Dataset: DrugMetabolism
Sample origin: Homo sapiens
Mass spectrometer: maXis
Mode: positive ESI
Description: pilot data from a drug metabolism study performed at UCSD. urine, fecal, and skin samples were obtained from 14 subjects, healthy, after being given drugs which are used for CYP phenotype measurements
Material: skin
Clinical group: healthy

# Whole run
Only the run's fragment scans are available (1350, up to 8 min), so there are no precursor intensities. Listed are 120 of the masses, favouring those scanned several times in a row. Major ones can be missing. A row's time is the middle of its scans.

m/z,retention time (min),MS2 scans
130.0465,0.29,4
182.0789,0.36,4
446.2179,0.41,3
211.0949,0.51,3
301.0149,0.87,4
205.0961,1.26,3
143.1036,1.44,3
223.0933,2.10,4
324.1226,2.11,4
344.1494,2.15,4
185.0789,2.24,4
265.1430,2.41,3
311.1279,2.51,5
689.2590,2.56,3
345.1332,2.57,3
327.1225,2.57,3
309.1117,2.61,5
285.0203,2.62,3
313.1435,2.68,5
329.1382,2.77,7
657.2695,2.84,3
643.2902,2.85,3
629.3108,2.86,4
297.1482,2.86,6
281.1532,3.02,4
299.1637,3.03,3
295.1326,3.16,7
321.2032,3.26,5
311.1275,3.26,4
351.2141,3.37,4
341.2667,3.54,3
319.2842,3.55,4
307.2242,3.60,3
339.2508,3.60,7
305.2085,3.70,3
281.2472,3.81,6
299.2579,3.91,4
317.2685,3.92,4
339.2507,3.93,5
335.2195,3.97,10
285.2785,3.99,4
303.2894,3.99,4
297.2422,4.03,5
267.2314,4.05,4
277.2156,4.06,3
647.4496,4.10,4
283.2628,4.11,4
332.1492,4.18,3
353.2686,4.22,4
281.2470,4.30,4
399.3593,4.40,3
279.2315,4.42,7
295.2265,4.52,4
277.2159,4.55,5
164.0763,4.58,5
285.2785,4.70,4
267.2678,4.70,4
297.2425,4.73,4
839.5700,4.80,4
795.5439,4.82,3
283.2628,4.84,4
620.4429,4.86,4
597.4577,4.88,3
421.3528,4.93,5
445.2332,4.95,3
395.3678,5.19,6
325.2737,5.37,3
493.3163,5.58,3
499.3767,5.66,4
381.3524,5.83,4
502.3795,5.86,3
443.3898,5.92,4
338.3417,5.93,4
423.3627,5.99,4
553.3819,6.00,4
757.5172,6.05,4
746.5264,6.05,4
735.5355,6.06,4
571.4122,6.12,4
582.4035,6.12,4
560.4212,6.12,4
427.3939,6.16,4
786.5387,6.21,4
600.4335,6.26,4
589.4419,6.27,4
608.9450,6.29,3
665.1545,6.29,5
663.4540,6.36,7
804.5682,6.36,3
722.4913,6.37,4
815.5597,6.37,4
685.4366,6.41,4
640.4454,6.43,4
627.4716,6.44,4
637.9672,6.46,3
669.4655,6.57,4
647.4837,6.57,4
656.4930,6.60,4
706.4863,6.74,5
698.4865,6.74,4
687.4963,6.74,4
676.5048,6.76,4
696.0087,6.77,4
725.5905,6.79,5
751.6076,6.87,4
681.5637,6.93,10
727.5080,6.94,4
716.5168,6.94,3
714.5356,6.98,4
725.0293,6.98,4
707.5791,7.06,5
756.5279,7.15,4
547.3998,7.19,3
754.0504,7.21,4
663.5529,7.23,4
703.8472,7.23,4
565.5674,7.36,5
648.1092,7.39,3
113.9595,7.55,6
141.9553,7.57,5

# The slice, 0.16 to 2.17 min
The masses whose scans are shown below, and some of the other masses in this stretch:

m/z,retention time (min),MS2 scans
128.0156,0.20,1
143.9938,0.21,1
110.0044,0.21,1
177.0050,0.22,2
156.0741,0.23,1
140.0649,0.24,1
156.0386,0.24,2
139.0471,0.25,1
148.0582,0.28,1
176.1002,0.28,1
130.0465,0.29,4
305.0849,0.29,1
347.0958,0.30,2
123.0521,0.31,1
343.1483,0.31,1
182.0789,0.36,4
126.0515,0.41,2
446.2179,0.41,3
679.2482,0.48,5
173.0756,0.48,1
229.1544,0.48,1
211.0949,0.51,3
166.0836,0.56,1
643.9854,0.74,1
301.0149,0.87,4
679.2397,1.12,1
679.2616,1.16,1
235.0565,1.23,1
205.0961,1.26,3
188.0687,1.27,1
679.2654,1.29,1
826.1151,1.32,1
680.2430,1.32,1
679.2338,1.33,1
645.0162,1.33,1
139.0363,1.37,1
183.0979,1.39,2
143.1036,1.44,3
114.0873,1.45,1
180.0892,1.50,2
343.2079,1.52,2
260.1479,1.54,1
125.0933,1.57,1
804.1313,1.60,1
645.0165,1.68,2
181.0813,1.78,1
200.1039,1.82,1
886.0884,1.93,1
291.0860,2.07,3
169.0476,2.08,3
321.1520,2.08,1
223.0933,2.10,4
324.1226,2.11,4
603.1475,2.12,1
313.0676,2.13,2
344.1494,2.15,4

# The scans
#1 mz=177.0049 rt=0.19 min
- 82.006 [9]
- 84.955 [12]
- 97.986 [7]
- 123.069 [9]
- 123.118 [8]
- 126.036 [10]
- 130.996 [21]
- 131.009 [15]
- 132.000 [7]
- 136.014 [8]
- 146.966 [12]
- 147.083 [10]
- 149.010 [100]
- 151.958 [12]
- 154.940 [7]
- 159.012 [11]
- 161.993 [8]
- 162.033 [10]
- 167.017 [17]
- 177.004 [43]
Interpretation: Neutral losses: CO to 149.010.

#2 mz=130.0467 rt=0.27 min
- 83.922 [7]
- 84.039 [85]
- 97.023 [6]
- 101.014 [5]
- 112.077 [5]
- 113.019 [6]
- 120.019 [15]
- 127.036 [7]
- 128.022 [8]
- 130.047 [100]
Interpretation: The ion is C3H9NNaO3+. A better scan would help confirm this.

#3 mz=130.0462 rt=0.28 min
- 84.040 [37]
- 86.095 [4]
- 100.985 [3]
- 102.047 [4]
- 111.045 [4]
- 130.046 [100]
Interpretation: The ion is C3H9NNaO3+. A better scan would help confirm this.
Peaks:
- m/z 84.040 C2H7NNaO+ loss of CH2O2
- m/z 130.046 precursor

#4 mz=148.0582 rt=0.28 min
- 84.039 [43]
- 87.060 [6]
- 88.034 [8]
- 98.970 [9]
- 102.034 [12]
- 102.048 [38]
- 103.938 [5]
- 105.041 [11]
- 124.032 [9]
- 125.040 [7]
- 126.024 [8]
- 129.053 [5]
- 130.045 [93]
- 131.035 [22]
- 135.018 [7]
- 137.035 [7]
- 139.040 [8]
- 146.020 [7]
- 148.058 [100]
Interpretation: Likely glutamic acid, NC(CCC(=O)O)C(=O)O (C5H9NO4, [M+H]+).

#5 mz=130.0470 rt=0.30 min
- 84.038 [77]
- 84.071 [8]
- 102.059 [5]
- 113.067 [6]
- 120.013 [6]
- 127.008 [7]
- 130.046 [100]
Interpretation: Comes out with scan 4, and the two masses fit one molecule, C5H9NO4, as [M+H]+ there and [M+H-H2O]+ here. Going by this scan only: The ion is C3H9NNaO3+. A better scan would help confirm this.

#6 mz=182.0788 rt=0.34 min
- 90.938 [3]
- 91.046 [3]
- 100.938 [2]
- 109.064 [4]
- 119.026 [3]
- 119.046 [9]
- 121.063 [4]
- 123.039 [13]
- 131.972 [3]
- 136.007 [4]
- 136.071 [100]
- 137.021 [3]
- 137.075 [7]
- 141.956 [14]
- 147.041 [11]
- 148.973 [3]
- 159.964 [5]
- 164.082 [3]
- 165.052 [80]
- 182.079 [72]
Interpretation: Ion formula probably C7H13NNaO3+. A better scan would help confirm this.
Peaks:
- m/z 119.046 C6H8NaO+ loss of CH5NO2
- m/z 136.071 C6H11NNaO+ loss of CH2O2
- m/z 165.052 C7H10NaO3+ loss of NH3
- m/z 182.079 precursor

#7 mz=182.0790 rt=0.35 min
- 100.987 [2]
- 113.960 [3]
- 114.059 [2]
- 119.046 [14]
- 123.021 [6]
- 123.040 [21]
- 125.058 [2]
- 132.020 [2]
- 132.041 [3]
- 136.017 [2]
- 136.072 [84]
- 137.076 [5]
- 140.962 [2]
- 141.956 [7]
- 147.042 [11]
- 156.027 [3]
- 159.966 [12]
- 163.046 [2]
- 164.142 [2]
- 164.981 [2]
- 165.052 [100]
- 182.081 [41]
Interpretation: Ion formula probably C9H12NO3+. A better scan would help confirm this.

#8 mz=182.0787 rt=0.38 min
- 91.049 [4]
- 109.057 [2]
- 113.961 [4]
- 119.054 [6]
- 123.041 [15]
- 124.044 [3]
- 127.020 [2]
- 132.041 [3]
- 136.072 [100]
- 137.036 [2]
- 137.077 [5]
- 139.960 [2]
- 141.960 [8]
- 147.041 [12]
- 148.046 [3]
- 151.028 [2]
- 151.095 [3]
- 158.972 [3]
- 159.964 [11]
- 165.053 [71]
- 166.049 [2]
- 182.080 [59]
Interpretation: Neutral losses: NH3 to 165.053, H2O + NH3 to 147.041, CH2O2 to 136.072. Tentative formulas, best first: C7H13NNaO3+, score 0.22.

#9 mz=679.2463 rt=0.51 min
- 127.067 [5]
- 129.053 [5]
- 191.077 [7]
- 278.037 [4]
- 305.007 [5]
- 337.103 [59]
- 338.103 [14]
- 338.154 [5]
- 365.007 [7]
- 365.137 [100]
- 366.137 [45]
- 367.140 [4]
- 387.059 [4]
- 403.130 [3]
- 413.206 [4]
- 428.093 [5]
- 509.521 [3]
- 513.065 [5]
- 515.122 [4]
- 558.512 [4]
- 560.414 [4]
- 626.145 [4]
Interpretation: Unassigned.

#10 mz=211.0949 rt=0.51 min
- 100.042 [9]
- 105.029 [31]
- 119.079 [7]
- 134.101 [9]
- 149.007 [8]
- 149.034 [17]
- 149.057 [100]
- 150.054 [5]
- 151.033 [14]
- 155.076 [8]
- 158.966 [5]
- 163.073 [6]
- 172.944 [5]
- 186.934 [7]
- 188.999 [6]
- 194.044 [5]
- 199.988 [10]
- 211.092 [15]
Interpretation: The ion is C11H15O4+. A better scan would help confirm this. Some main peaks are unassigned, so the spectrum may be mixed.

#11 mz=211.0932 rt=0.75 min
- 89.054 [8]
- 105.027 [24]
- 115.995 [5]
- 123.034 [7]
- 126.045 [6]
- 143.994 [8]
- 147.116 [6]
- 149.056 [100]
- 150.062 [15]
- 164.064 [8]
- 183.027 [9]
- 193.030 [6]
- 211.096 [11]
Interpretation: Ion formula probably C9H16NaO4+. A better scan would help confirm this.
Peaks:
- m/z 149.056 C7H10NaO2+ loss of C2H6O2

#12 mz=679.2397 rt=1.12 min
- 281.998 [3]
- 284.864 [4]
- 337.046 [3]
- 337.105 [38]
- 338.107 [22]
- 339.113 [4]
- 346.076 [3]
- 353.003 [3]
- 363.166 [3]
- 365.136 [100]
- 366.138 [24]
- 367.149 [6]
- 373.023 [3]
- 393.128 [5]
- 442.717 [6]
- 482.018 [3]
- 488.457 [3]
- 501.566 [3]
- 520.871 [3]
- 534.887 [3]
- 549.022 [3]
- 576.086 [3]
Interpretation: Tentative formulas, best first: C36H39O13+, score 0.15; C29H43O18+, score 0.11.

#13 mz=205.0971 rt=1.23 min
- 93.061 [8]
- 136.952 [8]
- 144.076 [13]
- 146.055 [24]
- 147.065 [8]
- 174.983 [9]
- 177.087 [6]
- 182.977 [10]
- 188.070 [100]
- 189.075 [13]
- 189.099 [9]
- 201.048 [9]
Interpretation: Tentatively Tryptophan, NC(Cc1c[nH]c2ccccc12)C(=O)O or a related isomer (C11H12N2O2, [M+H]+). A better scan would help confirm this.
Ranked candidates for C11H12N2O2 [M+H]+:
- 0.32 Tryptophan, NC(Cc1c[nH]c2ccccc12)C(=O)O
- 0.11 2-(1H-indol-3-ylmethylamino)acetic acid, O=C(O)CNCc1c[nH]c2ccccc12
- 0.57 other
Peaks:
- m/z 188.070 C11H10NO2+ loss of NH3

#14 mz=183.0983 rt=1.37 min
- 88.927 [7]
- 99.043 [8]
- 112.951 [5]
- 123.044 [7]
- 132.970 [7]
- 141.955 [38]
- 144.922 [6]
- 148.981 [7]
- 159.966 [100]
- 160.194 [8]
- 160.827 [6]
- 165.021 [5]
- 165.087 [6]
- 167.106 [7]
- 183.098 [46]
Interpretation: Likely inorganic or metal-containing ion. A better scan would help confirm this.

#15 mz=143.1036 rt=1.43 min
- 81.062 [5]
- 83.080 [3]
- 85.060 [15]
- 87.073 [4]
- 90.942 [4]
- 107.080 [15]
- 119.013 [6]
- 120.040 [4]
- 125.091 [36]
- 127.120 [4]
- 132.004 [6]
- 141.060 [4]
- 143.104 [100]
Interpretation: Ion formula probably C6H16NaO2+. This ion alone may not settle the call.

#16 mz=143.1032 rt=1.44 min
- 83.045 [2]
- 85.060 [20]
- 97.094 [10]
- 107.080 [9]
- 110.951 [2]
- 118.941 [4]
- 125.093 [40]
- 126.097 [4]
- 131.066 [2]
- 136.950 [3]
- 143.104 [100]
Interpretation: Ion formula probably C6H16NaO2+. This ion alone may not settle the call.
Peaks:
- m/z 125.093 C6H14NaO+ loss of H2O
- m/z 143.104 precursor

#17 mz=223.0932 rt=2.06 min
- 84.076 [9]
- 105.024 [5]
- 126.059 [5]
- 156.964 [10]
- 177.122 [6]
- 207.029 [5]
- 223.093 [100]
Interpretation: Ion formula probably C10H16NaO4+. A better scan would help confirm this.

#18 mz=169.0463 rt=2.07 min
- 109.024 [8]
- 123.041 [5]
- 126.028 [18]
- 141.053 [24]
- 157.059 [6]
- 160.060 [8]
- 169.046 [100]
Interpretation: Ion formula probably C6H10NaO4+. A better scan would help confirm this.
Peaks:
- m/z 123.041 C5H8NaO2+ loss of CH2O2
- m/z 141.053 C5H10NaO3+ loss of CO
- m/z 169.046 precursor

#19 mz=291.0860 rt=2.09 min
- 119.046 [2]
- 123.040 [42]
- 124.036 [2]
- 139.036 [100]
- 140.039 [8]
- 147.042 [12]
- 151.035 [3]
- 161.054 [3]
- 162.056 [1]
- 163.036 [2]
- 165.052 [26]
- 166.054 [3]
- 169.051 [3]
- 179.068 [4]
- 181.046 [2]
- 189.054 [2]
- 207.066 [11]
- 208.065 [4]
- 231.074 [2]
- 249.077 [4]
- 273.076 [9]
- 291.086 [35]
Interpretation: The ion is C15H15O6+. A better scan would help confirm this. Some main peaks are unassigned, so the spectrum may be mixed.

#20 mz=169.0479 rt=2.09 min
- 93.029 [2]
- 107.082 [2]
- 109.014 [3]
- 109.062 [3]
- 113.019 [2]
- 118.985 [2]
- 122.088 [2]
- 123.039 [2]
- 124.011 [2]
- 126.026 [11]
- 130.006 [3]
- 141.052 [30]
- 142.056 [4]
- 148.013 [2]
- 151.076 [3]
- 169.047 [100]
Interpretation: Ion formula probably C8H9O4+. A better scan would help confirm this.

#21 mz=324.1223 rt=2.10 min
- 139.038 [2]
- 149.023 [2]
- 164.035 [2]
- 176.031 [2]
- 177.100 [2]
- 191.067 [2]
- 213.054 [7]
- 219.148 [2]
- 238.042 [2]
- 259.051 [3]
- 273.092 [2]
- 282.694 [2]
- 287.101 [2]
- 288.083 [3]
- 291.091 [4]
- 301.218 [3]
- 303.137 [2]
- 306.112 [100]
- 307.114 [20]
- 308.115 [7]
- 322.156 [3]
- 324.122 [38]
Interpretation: Ion formula probably C19H18NO4+.
Peaks:
- m/z 213.054 C13H9O3+ loss of C6H9NO
- m/z 306.112 C19H16NO3+ loss of H2O
- m/z 324.122 precursor

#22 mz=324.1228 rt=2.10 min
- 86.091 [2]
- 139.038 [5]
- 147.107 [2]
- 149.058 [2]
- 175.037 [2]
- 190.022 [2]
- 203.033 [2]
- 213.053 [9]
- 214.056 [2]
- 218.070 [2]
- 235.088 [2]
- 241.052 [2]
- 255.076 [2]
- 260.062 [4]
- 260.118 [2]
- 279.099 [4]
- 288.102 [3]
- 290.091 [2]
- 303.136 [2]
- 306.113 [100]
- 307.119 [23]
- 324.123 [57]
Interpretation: Ion formula probably C19H18NO4+.
Peaks:
- m/z 139.038 C7H7O3+ loss of C12H11NO
- m/z 213.053 C13H9O3+ loss of C6H9NO
- m/z 306.113 C19H16NO3+ loss of H2O
- m/z 324.123 precursor

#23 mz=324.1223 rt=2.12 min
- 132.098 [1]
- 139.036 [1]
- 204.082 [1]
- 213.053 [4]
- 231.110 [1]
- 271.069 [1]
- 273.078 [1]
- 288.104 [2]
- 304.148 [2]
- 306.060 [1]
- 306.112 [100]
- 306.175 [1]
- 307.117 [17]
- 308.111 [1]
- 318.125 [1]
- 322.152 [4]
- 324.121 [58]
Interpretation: Ion formula probably C19H18NO4+.
Peaks:
- m/z 213.053 C13H9O3+ loss of C6H9NO
- m/z 306.112 C19H16NO3+ loss of H2O
- m/z 324.121 precursor

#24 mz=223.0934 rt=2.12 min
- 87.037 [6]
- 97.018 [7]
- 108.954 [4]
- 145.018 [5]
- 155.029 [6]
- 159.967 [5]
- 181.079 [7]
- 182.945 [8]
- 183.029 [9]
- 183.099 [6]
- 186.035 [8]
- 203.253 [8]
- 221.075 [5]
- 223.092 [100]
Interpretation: Ion formula probably C10H16NaO4+. A better scan would help confirm this.

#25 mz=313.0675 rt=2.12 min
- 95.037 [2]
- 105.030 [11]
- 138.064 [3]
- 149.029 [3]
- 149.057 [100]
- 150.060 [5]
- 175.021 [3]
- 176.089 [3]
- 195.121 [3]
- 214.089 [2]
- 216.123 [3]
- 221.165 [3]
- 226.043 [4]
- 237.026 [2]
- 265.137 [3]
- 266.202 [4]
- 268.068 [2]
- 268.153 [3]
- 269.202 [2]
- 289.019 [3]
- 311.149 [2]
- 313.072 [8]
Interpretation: Tentatively epicatechin, Oc1cc(O)c2c(c1)OC(c1ccc(O)c(O)c1)C(O)C2 or a related isomer (C15H14O6, [M+Na]+). This ion alone may not settle the call.
Peaks:
- m/z 105.030 C5H6NaO+
- m/z 149.057 C7H10NaO2+ loss of C8H4O4

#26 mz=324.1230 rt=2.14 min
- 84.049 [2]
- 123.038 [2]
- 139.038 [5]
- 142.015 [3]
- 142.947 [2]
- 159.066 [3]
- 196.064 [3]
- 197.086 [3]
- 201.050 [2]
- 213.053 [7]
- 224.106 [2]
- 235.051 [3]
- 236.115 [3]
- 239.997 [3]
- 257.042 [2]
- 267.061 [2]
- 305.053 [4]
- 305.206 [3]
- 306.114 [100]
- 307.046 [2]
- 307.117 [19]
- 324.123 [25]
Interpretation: Ion formula probably C19H18NO4+.
Peaks:
- m/z 139.038 C7H7O3+ loss of C12H11NO
- m/z 213.053 C13H9O3+ loss of C6H9NO
- m/z 306.114 C19H16NO3+ loss of H2O
- m/z 324.123 precursor

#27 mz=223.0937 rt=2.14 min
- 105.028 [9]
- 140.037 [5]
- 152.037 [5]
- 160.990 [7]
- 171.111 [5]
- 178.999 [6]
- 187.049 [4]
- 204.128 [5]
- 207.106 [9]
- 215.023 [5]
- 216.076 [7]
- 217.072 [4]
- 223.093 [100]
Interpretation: Ion formula probably C10H16NaO4+. A better scan would help confirm this.

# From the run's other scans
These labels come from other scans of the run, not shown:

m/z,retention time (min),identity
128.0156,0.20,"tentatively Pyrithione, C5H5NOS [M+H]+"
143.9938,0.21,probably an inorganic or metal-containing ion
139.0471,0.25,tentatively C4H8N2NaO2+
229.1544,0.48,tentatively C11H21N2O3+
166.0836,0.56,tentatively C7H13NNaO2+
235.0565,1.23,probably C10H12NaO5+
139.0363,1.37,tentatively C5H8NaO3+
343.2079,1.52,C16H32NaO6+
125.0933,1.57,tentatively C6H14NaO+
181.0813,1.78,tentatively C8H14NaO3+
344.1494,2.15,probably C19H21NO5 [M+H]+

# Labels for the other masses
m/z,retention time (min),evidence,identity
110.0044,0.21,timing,probably [M+H-H2O]+ of the molecule that gives 128.0156 (tentatively Pyrithione)
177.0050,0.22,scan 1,no label
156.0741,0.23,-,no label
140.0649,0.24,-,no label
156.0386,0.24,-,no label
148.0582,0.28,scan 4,"likely glutamic acid, C5H9NO4 [M+H]+"
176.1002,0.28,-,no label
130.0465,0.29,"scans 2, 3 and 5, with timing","probably C3H9NNaO3+, though it may just be [M+H-H2O]+ of the molecule that gives 148.0582 (likely glutamic acid)"
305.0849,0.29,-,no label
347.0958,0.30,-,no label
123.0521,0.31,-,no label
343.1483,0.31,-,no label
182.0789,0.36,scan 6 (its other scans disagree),tentatively C7H13NNaO3+
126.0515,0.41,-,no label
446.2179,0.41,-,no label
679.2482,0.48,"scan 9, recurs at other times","no label (perhaps background, or a peak's tail)"
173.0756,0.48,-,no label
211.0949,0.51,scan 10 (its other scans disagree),probably C11H15O4+ (the spectrum may be mixed)
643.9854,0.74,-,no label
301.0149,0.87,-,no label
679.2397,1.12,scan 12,no label
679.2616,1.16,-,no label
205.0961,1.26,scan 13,"tentatively Tryptophan or an isomer, C11H12N2O2 [M+H]+"
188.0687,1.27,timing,probably [M+H-NH3]+ of the molecule that gives 205.0961 (tentatively Tryptophan or an isomer)
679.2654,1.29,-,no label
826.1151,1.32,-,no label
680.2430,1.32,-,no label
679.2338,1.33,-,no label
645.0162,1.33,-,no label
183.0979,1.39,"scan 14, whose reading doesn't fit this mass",no label
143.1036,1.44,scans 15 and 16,tentatively C6H16NaO2+
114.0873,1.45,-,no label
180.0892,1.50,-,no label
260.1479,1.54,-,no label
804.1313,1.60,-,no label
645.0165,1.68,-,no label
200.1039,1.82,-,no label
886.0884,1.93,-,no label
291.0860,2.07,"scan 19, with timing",probably [M+H]+ of the molecule that gives 313.0676 (tentatively epicatechin or an isomer)
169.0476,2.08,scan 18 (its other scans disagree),tentatively C6H10NaO4+
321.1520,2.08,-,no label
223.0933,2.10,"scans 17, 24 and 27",tentatively C10H16NaO4+
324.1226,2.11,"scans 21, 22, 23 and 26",tentatively C19H18NO4+
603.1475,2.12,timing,probably [2M+Na]+ of the molecule that gives 313.0676 (tentatively epicatechin or an isomer)
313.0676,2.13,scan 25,"tentatively epicatechin or an isomer, C15H14O6 [M+Na]+"

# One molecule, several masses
- At 0.20 min, 2 masses probably come from one molecule, tentatively Pyrithione (C5H5NOS): 128.0156 [M+H]+ and 110.0044 [M+H-H2O]+.
- At 1.26 min, 2 masses probably come from one molecule, tentatively Tryptophan or an isomer (C11H12N2O2): 205.0961 [M+H]+ and 188.0687 [M+H-NH3]+.
- At 2.13 min, 3 masses probably come from one molecule, tentatively epicatechin or an isomer (C15H14O6): 313.0676 [M+Na]+, 291.0860 [M+H]+ and 603.1475 [2M+Na]+.